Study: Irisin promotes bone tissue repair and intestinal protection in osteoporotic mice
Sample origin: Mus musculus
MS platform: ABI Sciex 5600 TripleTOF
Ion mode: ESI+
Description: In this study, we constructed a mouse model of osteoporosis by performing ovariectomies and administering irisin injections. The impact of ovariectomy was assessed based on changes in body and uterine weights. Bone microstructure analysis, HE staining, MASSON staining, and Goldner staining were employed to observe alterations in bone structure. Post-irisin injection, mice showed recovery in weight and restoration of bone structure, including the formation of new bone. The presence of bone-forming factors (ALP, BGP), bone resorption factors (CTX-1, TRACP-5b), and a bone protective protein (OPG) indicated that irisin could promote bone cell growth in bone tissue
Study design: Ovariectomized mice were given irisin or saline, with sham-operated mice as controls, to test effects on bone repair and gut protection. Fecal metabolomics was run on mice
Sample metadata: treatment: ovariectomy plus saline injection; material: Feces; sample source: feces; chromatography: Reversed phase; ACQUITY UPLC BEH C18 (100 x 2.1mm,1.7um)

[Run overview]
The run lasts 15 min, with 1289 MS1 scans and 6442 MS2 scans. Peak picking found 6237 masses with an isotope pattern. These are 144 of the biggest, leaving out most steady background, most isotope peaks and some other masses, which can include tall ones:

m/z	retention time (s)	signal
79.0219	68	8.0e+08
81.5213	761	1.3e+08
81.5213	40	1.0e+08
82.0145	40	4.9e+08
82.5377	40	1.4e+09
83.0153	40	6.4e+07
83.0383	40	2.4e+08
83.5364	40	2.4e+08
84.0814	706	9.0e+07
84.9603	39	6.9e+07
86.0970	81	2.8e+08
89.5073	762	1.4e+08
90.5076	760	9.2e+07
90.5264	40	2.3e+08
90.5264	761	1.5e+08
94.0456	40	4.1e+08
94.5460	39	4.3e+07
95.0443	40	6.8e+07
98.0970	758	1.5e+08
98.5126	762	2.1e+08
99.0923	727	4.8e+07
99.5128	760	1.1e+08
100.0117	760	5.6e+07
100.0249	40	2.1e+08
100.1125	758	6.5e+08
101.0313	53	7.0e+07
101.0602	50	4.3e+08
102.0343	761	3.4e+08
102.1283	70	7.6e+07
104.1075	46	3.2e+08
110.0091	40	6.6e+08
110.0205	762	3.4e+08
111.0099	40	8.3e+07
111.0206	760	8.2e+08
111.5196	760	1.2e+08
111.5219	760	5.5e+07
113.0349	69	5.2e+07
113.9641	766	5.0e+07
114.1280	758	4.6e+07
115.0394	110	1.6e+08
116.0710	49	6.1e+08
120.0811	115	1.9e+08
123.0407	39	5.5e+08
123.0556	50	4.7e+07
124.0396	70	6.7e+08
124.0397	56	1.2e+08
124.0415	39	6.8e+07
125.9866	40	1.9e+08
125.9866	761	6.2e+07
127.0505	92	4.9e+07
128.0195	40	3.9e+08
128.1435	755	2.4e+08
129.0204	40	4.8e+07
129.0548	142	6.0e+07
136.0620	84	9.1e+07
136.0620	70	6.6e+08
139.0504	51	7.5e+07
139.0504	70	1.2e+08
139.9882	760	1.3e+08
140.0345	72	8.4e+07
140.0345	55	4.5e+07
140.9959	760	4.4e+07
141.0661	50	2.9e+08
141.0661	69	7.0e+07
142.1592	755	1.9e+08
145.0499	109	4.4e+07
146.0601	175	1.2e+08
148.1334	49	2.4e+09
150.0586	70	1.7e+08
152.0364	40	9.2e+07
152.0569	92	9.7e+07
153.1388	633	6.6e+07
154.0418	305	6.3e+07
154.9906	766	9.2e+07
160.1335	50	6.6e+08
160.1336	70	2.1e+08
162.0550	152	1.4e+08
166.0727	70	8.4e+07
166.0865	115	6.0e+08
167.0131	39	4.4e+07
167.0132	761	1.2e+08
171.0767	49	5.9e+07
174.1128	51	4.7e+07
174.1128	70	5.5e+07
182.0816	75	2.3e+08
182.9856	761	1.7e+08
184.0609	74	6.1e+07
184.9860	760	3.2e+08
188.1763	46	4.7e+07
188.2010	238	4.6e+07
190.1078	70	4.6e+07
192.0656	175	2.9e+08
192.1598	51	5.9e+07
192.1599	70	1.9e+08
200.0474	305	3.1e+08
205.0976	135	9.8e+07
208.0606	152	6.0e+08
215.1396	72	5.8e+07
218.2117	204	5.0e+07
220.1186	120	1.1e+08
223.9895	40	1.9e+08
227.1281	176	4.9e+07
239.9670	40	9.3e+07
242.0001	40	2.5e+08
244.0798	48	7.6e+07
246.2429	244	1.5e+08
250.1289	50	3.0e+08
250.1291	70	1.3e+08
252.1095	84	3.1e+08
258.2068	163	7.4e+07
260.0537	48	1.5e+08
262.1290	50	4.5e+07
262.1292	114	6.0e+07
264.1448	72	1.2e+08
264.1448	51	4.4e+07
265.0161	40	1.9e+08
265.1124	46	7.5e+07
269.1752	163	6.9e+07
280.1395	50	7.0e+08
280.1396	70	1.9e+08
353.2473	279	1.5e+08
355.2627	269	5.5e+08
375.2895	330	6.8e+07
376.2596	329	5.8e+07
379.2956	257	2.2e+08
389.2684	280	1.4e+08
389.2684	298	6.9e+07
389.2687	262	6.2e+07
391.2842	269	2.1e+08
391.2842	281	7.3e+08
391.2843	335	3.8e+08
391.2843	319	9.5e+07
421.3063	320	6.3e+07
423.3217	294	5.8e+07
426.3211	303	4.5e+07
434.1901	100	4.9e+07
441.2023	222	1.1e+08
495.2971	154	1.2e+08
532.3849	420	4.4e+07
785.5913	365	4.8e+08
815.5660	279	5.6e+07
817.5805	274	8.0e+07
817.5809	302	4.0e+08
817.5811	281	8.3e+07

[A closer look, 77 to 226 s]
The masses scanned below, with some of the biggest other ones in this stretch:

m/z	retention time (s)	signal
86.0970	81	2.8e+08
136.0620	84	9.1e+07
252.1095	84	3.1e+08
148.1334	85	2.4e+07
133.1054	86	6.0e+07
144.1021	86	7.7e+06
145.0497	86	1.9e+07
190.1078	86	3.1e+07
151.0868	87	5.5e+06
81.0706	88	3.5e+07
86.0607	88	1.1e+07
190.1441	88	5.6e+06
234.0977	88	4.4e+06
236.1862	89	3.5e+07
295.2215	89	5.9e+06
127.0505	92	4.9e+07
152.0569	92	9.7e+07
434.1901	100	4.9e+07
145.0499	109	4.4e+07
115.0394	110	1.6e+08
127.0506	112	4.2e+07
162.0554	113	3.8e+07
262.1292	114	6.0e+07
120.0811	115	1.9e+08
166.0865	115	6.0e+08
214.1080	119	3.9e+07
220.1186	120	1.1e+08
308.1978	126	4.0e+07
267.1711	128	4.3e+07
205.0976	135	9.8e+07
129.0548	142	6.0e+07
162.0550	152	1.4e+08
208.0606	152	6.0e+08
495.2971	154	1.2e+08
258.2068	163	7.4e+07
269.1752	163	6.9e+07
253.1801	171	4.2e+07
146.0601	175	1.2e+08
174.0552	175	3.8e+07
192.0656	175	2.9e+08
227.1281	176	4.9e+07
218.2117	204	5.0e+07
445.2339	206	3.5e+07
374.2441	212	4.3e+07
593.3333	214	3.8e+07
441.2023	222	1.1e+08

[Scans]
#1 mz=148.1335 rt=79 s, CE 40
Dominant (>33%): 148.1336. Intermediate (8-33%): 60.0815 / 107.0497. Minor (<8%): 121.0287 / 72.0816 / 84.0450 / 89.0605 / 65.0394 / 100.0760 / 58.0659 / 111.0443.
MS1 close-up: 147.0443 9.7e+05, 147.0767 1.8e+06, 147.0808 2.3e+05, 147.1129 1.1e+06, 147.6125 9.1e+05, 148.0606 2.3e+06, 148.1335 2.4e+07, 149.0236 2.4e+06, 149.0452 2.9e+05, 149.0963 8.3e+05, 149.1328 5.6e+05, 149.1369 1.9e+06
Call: Composition C7H18NO2+; not identified further. (p = 0.92).
Structure candidates for C7H18NO2 [M]+, most likely first: 2-(2-hydroxyethoxy)ethyl-trimethylazanium, C[N+](C)(C)CCOCCO, p=17% | CC(O)C(O)C[N+](C)(C)C (in silico), p=11% | 2,4-dihydroxybutyl(trimethyl)azanium, C[N+](C)(C)CC(O)CCO, p=7% | 1,3-dihydroxybutan-2-yl(trimethyl)azanium, CC(O)C(CO)[N+](C)(C)C, p=3% | something else, p=62%
Assigned peaks: 148.1336 = precursor | 72.0816 = C4H10N+ | 65.0394 = C5H5+ | 60.0815 = C3H10N+

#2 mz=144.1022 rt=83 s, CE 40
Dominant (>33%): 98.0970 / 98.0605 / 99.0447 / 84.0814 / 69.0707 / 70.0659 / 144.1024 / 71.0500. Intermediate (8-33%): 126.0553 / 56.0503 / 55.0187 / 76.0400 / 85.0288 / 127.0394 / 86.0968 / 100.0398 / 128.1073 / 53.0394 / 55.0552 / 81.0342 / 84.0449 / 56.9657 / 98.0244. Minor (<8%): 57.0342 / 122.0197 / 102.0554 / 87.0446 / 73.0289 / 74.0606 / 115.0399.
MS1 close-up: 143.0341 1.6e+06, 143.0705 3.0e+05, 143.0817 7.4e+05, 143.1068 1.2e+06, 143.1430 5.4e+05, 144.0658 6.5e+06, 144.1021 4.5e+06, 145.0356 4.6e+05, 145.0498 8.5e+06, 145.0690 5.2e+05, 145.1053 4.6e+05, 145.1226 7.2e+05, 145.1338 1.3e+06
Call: Composition C7H14NO2+; not identified further. (p = 0.98).
Assigned peaks: 144.1024 = precursor | 102.0554 = C4H8NO2+ | 100.0398 = C4H6NO2+ | 99.0447 = C5H7O2+ | 98.0970 = C6H12N+ | 98.0605 = C5H8NO+ | 87.0446 = C4H7O2+ | 86.0968 = C5H12N+ | 85.0288 = C4H5O2+ | 84.0814 = C5H10N+ | 84.0449 = C4H6NO+ | 81.0342 = C5H5O+ | 76.0400 = C2H6NO2+ | 74.0606 = C3H8NO+ | 73.0289 = C3H5O2+ | 71.0500 = C4H7O+ | 70.0659 = C4H8N+ | 69.0707 = C5H9+ | 57.0342 = C3H5O+ | 56.0503 = C3H6N+ | 55.0552 = C4H7+ | 55.0187 = C3H3O+ | 53.0394 = C4H5+

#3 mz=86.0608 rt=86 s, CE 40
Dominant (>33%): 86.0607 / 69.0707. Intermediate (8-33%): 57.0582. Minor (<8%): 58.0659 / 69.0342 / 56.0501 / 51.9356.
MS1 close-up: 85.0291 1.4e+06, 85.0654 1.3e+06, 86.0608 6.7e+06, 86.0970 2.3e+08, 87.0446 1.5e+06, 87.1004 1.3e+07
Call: Low-mass fragments fit 69.0342 C4H5O+, 58.0659 C3H8N+, 56.0501 C3H6N+. No formula scored well. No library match. The spectrum may be mixed.

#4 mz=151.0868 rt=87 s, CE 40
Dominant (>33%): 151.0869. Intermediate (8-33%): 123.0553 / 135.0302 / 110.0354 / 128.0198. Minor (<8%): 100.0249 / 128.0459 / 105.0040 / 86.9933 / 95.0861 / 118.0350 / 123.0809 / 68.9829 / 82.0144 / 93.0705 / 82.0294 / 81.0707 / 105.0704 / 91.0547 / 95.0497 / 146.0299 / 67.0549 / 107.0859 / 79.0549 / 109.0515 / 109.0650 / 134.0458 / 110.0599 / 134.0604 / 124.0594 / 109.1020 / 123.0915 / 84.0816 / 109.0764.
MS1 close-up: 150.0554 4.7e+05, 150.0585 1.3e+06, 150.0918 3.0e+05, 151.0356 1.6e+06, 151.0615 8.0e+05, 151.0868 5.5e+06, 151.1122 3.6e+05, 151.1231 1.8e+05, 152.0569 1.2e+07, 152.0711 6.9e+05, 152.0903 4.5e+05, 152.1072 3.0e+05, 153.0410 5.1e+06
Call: Composition C8H11N2O+; not identified further.

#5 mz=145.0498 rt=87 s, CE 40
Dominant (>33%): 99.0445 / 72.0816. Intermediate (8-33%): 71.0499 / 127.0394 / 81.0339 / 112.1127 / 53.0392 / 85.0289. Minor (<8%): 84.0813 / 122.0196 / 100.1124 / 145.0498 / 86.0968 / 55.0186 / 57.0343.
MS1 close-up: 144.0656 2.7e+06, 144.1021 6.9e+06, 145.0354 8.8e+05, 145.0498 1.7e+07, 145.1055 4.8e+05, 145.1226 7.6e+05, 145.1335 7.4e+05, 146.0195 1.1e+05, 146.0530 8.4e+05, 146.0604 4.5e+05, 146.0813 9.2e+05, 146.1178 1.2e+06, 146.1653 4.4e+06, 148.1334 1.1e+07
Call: Composition C6H9O4+; not identified further. (p = 1.00).
Assigned peaks: 145.0498 = precursor | 127.0394 = C6H7O3+ | 99.0445 = C5H7O2+ | 85.0289 = C4H5O2+ | 81.0339 = C5H5O+ | 71.0499 = C4H7O+ | 53.0392 = C4H5+

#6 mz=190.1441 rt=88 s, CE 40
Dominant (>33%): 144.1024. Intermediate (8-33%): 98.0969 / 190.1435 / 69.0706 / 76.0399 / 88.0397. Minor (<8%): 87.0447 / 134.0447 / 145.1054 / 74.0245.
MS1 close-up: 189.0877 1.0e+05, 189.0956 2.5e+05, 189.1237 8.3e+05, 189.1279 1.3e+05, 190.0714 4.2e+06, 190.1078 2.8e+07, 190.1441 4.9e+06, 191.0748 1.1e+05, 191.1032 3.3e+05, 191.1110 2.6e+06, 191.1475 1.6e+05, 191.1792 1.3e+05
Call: Ion C9H20NO3+, likely [M+H]+ of C9H19NO3; structure open. (p = 0.97).
Assigned peaks: 190.1435 = precursor | 144.1024 = C7H14NO2+ | 98.0969 = C6H12N+ | 88.0397 = C3H6NO2+ | 87.0447 = C4H7O2+ | 76.0399 = C2H6NO2+ | 69.0706 = C5H9+

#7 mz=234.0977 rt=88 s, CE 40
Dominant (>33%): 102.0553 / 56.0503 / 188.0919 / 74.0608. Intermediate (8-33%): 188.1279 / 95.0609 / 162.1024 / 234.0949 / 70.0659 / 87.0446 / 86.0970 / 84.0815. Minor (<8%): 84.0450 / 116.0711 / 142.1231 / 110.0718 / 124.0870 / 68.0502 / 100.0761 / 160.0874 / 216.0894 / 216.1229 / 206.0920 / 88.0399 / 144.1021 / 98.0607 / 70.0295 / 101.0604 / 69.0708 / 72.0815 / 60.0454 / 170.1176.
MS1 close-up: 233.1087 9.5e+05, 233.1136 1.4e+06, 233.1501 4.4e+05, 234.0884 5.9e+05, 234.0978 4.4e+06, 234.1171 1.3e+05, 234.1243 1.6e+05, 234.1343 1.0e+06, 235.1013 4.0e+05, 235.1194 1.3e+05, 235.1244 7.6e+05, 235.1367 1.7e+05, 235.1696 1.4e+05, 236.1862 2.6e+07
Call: Ion C9H16NO6+, likely [M+H]+ of C9H15NO6; structure open. (p = 0.92).
Structure candidates for C9H15NO6 [M+H]+, most likely first: CC(O)C(NC(=O)CCCC(=O)O)C(=O)O (in silico), p=8% | 2-[(1-carboxy-2-methylpropyl)amino]butanedioic acid, CC(C)C(NC(CC(=O)O)C(=O)O)C(=O)O, p=3% | something else, p=89%
Assigned peaks: 188.0919 = C8H14NO4+ | 116.0711 = C5H10NO2+ | 102.0553 = C4H8NO2+ | 100.0761 = C5H10NO+ | 87.0446 = C4H7O2+ | 86.0970 = C5H12N+ | 84.0815 = C5H10N+ | 84.0450 = C4H6NO+ | 74.0608 = C3H8NO+ | 70.0659 = C4H8N+ | 68.0502 = C4H6N+ | 56.0503 = C3H6N+

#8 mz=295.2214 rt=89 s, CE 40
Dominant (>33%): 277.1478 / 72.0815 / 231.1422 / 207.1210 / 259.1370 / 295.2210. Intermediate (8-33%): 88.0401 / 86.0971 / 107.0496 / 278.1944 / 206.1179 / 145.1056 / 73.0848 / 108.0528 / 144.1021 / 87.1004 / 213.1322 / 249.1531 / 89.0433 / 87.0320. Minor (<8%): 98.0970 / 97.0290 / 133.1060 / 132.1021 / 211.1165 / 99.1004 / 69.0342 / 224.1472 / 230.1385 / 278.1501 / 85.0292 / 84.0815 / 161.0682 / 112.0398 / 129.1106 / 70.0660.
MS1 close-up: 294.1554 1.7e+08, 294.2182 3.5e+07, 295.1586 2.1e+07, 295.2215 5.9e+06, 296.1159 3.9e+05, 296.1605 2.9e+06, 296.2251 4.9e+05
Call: Low-mass fragments fit 98.0970 C6H12N+, 88.0401 C3H6NO2+, 86.0971 C5H12N+, 72.0815 C4H10N+, 69.0342 C4H5O+. No formula scored well. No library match. The spectrum may be mixed.

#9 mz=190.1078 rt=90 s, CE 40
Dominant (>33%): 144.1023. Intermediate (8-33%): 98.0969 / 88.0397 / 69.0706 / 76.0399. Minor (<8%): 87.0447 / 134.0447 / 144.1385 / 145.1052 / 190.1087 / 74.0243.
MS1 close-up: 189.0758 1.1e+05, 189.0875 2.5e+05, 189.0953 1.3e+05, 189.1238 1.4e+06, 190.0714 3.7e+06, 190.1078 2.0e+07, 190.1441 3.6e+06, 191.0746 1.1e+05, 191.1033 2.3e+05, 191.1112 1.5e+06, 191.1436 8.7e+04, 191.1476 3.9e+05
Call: Composition C8H16NO4+; not identified further. (p = 1.00).
Assigned peaks: 190.1087 = precursor | 144.1023 = C7H14NO2+ | 134.0447 = C4H8NO4+ | 98.0969 = C6H12N+ | 88.0397 = C3H6NO2+ | 87.0447 = C4H7O2+ | 76.0399 = C2H6NO2+ | 69.0706 = C5H9+

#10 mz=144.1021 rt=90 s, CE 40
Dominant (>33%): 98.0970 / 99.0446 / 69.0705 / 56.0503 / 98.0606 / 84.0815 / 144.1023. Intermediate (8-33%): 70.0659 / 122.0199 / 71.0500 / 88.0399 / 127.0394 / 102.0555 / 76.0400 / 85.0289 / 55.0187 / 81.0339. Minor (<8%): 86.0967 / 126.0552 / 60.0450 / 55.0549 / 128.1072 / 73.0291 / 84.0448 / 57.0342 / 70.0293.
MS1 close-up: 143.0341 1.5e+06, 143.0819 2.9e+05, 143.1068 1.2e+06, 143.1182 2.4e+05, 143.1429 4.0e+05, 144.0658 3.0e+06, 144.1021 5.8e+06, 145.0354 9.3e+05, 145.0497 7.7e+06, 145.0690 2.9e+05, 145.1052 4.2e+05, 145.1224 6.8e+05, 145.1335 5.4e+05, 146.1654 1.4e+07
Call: Elutes with scan 9, which has this ion among its fragments, so it may be a piece broken off in the ion source. Without that clue: Composition C7H14NO2+; not identified further. (p = 1.00).
Assigned peaks: 144.1023 = precursor | 102.0555 = C4H8NO2+ | 99.0446 = C5H7O2+ | 98.0970 = C6H12N+ | 98.0606 = C5H8NO+ | 88.0399 = C3H6NO2+ | 86.0967 = C5H12N+ | 85.0289 = C4H5O2+ | 84.0815 = C5H10N+ | 84.0448 = C4H6NO+ | 81.0339 = C5H5O+ | 76.0400 = C2H6NO2+ | 73.0291 = C3H5O2+ | 71.0500 = C4H7O+ | 70.0659 = C4H8N+ | 70.0293 = C3H4NO+ | 69.0705 = C5H9+ | 60.0450 = C2H6NO+ | 57.0342 = C3H5O+ | 56.0503 = C3H6N+ | 55.0549 = C4H7+ | 55.0187 = C3H3O+

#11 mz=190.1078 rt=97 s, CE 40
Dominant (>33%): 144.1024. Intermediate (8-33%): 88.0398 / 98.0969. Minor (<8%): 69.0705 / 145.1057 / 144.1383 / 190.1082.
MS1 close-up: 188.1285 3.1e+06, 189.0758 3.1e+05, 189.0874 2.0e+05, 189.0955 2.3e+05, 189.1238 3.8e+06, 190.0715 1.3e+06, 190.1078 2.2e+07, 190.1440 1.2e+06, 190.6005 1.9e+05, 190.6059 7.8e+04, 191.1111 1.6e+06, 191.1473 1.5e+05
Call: Composition C8H16NO4+; not identified further. (p = 1.00).
Assigned peaks: 190.1082 = precursor | 144.1024 = C7H14NO2+ | 98.0969 = C6H12N+ | 88.0398 = C3H6NO2+

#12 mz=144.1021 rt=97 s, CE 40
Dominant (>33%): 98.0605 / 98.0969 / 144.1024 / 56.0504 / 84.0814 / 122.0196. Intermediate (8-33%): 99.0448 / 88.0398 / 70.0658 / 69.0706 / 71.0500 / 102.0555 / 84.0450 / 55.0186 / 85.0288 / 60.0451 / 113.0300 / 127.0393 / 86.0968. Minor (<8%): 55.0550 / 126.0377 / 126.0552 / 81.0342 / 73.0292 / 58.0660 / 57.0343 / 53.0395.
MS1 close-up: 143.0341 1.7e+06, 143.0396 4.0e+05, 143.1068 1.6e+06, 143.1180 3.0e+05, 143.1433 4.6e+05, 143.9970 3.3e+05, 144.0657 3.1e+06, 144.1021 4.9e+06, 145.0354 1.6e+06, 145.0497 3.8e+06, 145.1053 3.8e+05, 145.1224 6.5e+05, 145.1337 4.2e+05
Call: Appears at about the same time as scan 9, which has this ion among its fragments, so it may be a piece formed before the scan. Going by this scan only: Composition C7H14NO2+; not identified further. (p = 0.99).
Assigned peaks: 144.1024 = precursor | 102.0555 = C4H8NO2+ | 99.0448 = C5H7O2+ | 98.0969 = C6H12N+ | 98.0605 = C5H8NO+ | 88.0398 = C3H6NO2+ | 86.0968 = C5H12N+ | 85.0288 = C4H5O2+ | 84.0814 = C5H10N+ | 84.0450 = C4H6NO+ | 81.0342 = C5H5O+ | 73.0292 = C3H5O2+ | 71.0500 = C4H7O+ | 70.0658 = C4H8N+ | 69.0706 = C5H9+ | 60.0451 = C2H6NO+ | 56.0504 = C3H6N+ | 55.0550 = C4H7+ | 55.0186 = C3H3O+

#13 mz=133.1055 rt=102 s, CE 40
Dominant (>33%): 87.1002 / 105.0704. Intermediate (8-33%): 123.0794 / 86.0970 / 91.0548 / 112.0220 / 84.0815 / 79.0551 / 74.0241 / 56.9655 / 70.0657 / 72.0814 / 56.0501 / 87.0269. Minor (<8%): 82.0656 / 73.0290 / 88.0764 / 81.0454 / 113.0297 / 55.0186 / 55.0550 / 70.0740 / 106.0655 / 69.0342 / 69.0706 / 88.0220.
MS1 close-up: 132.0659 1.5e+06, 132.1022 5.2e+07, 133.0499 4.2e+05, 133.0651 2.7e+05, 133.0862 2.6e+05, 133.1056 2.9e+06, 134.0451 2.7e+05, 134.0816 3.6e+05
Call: Composition C6H14NO2+; not identified further. The selected precursor is its M+1 isotope peak.

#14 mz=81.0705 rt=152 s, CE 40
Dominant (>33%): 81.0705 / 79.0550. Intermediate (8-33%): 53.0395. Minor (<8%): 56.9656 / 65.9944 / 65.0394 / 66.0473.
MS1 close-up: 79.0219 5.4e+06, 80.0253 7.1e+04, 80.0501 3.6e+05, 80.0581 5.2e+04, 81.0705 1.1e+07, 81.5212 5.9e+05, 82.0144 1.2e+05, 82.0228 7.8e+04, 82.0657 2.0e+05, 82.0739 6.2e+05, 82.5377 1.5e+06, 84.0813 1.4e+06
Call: Composition C6H9+; not identified further.

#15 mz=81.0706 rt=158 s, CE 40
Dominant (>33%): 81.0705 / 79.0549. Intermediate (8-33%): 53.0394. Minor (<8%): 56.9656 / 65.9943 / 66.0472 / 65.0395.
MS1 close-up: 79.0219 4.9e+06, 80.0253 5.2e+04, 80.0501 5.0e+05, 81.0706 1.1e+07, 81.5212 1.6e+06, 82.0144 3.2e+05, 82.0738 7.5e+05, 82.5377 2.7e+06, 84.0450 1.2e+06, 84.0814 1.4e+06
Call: Losses from the precursor: C2H4 to 53.0394. Low-mass fragments fit 79.0549 C6H7+, 53.0394 C4H5+. No formula scored well. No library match.

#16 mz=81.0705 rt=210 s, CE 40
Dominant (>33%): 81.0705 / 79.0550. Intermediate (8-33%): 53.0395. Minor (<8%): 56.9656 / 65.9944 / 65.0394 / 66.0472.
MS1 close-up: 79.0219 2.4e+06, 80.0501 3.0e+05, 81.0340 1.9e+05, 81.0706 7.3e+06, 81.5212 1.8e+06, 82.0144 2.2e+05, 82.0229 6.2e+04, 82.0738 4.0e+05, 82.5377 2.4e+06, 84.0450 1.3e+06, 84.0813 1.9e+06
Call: Composition C6H9+; not identified further.

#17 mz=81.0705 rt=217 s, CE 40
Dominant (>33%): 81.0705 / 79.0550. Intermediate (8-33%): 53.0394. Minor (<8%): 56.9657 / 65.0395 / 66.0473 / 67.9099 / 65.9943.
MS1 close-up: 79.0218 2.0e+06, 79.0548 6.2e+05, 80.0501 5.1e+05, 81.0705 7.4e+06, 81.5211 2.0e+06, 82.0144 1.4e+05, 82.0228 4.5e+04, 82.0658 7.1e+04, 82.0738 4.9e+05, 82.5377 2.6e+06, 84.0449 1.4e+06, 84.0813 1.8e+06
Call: Composition C6H9+; not identified further.

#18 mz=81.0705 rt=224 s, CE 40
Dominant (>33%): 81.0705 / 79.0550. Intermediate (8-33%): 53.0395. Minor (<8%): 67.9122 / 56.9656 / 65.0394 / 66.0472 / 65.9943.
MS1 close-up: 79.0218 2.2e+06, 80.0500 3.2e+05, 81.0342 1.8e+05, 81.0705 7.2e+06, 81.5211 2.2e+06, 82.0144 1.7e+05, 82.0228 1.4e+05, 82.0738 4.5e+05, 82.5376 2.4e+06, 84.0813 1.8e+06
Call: Composition C6H9+; not identified further.

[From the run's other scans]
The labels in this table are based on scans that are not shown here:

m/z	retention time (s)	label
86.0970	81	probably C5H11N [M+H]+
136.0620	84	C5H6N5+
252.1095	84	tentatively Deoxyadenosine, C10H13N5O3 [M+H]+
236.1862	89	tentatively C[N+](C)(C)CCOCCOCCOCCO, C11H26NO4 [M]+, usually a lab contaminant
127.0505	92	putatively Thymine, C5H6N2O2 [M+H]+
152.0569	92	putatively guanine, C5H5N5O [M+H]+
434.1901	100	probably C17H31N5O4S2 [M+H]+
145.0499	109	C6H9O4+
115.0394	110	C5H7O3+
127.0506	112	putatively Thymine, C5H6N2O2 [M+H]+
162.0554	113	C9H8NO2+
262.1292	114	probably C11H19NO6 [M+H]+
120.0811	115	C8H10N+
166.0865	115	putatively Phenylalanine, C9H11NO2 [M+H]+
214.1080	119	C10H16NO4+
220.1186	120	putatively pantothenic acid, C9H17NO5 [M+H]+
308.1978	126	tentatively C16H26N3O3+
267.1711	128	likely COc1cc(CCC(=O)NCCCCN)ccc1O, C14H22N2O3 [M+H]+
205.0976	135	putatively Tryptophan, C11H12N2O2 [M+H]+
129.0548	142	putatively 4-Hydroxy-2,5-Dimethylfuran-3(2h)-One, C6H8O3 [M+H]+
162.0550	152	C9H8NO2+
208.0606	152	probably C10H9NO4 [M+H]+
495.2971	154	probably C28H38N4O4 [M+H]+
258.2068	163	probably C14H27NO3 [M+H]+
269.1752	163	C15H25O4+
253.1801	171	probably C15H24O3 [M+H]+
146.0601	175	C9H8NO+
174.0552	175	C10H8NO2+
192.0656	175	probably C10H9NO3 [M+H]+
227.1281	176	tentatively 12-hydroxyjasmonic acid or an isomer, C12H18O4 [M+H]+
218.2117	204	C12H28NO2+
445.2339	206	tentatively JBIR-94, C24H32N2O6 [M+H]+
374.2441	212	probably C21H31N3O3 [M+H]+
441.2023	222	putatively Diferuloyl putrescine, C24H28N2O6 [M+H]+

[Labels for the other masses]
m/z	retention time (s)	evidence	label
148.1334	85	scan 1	C7H18NO2+
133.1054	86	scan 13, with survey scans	probably an isotope peak of 132.1021
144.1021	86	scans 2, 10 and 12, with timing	C7H14NO2+, probably an in-source fragment of the molecule that gives 190.1078 (C8H16NO4+)
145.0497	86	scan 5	C6H9O4+
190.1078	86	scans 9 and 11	C8H16NO4+
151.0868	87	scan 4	probably C8H11N2O+
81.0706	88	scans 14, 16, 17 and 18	probably C6H9+
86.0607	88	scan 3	unknown
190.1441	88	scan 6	probably C9H19NO3 [M+H]+
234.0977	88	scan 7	probably C9H15NO6 [M+H]+
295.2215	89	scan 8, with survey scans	probably an isotope peak of 294.2182
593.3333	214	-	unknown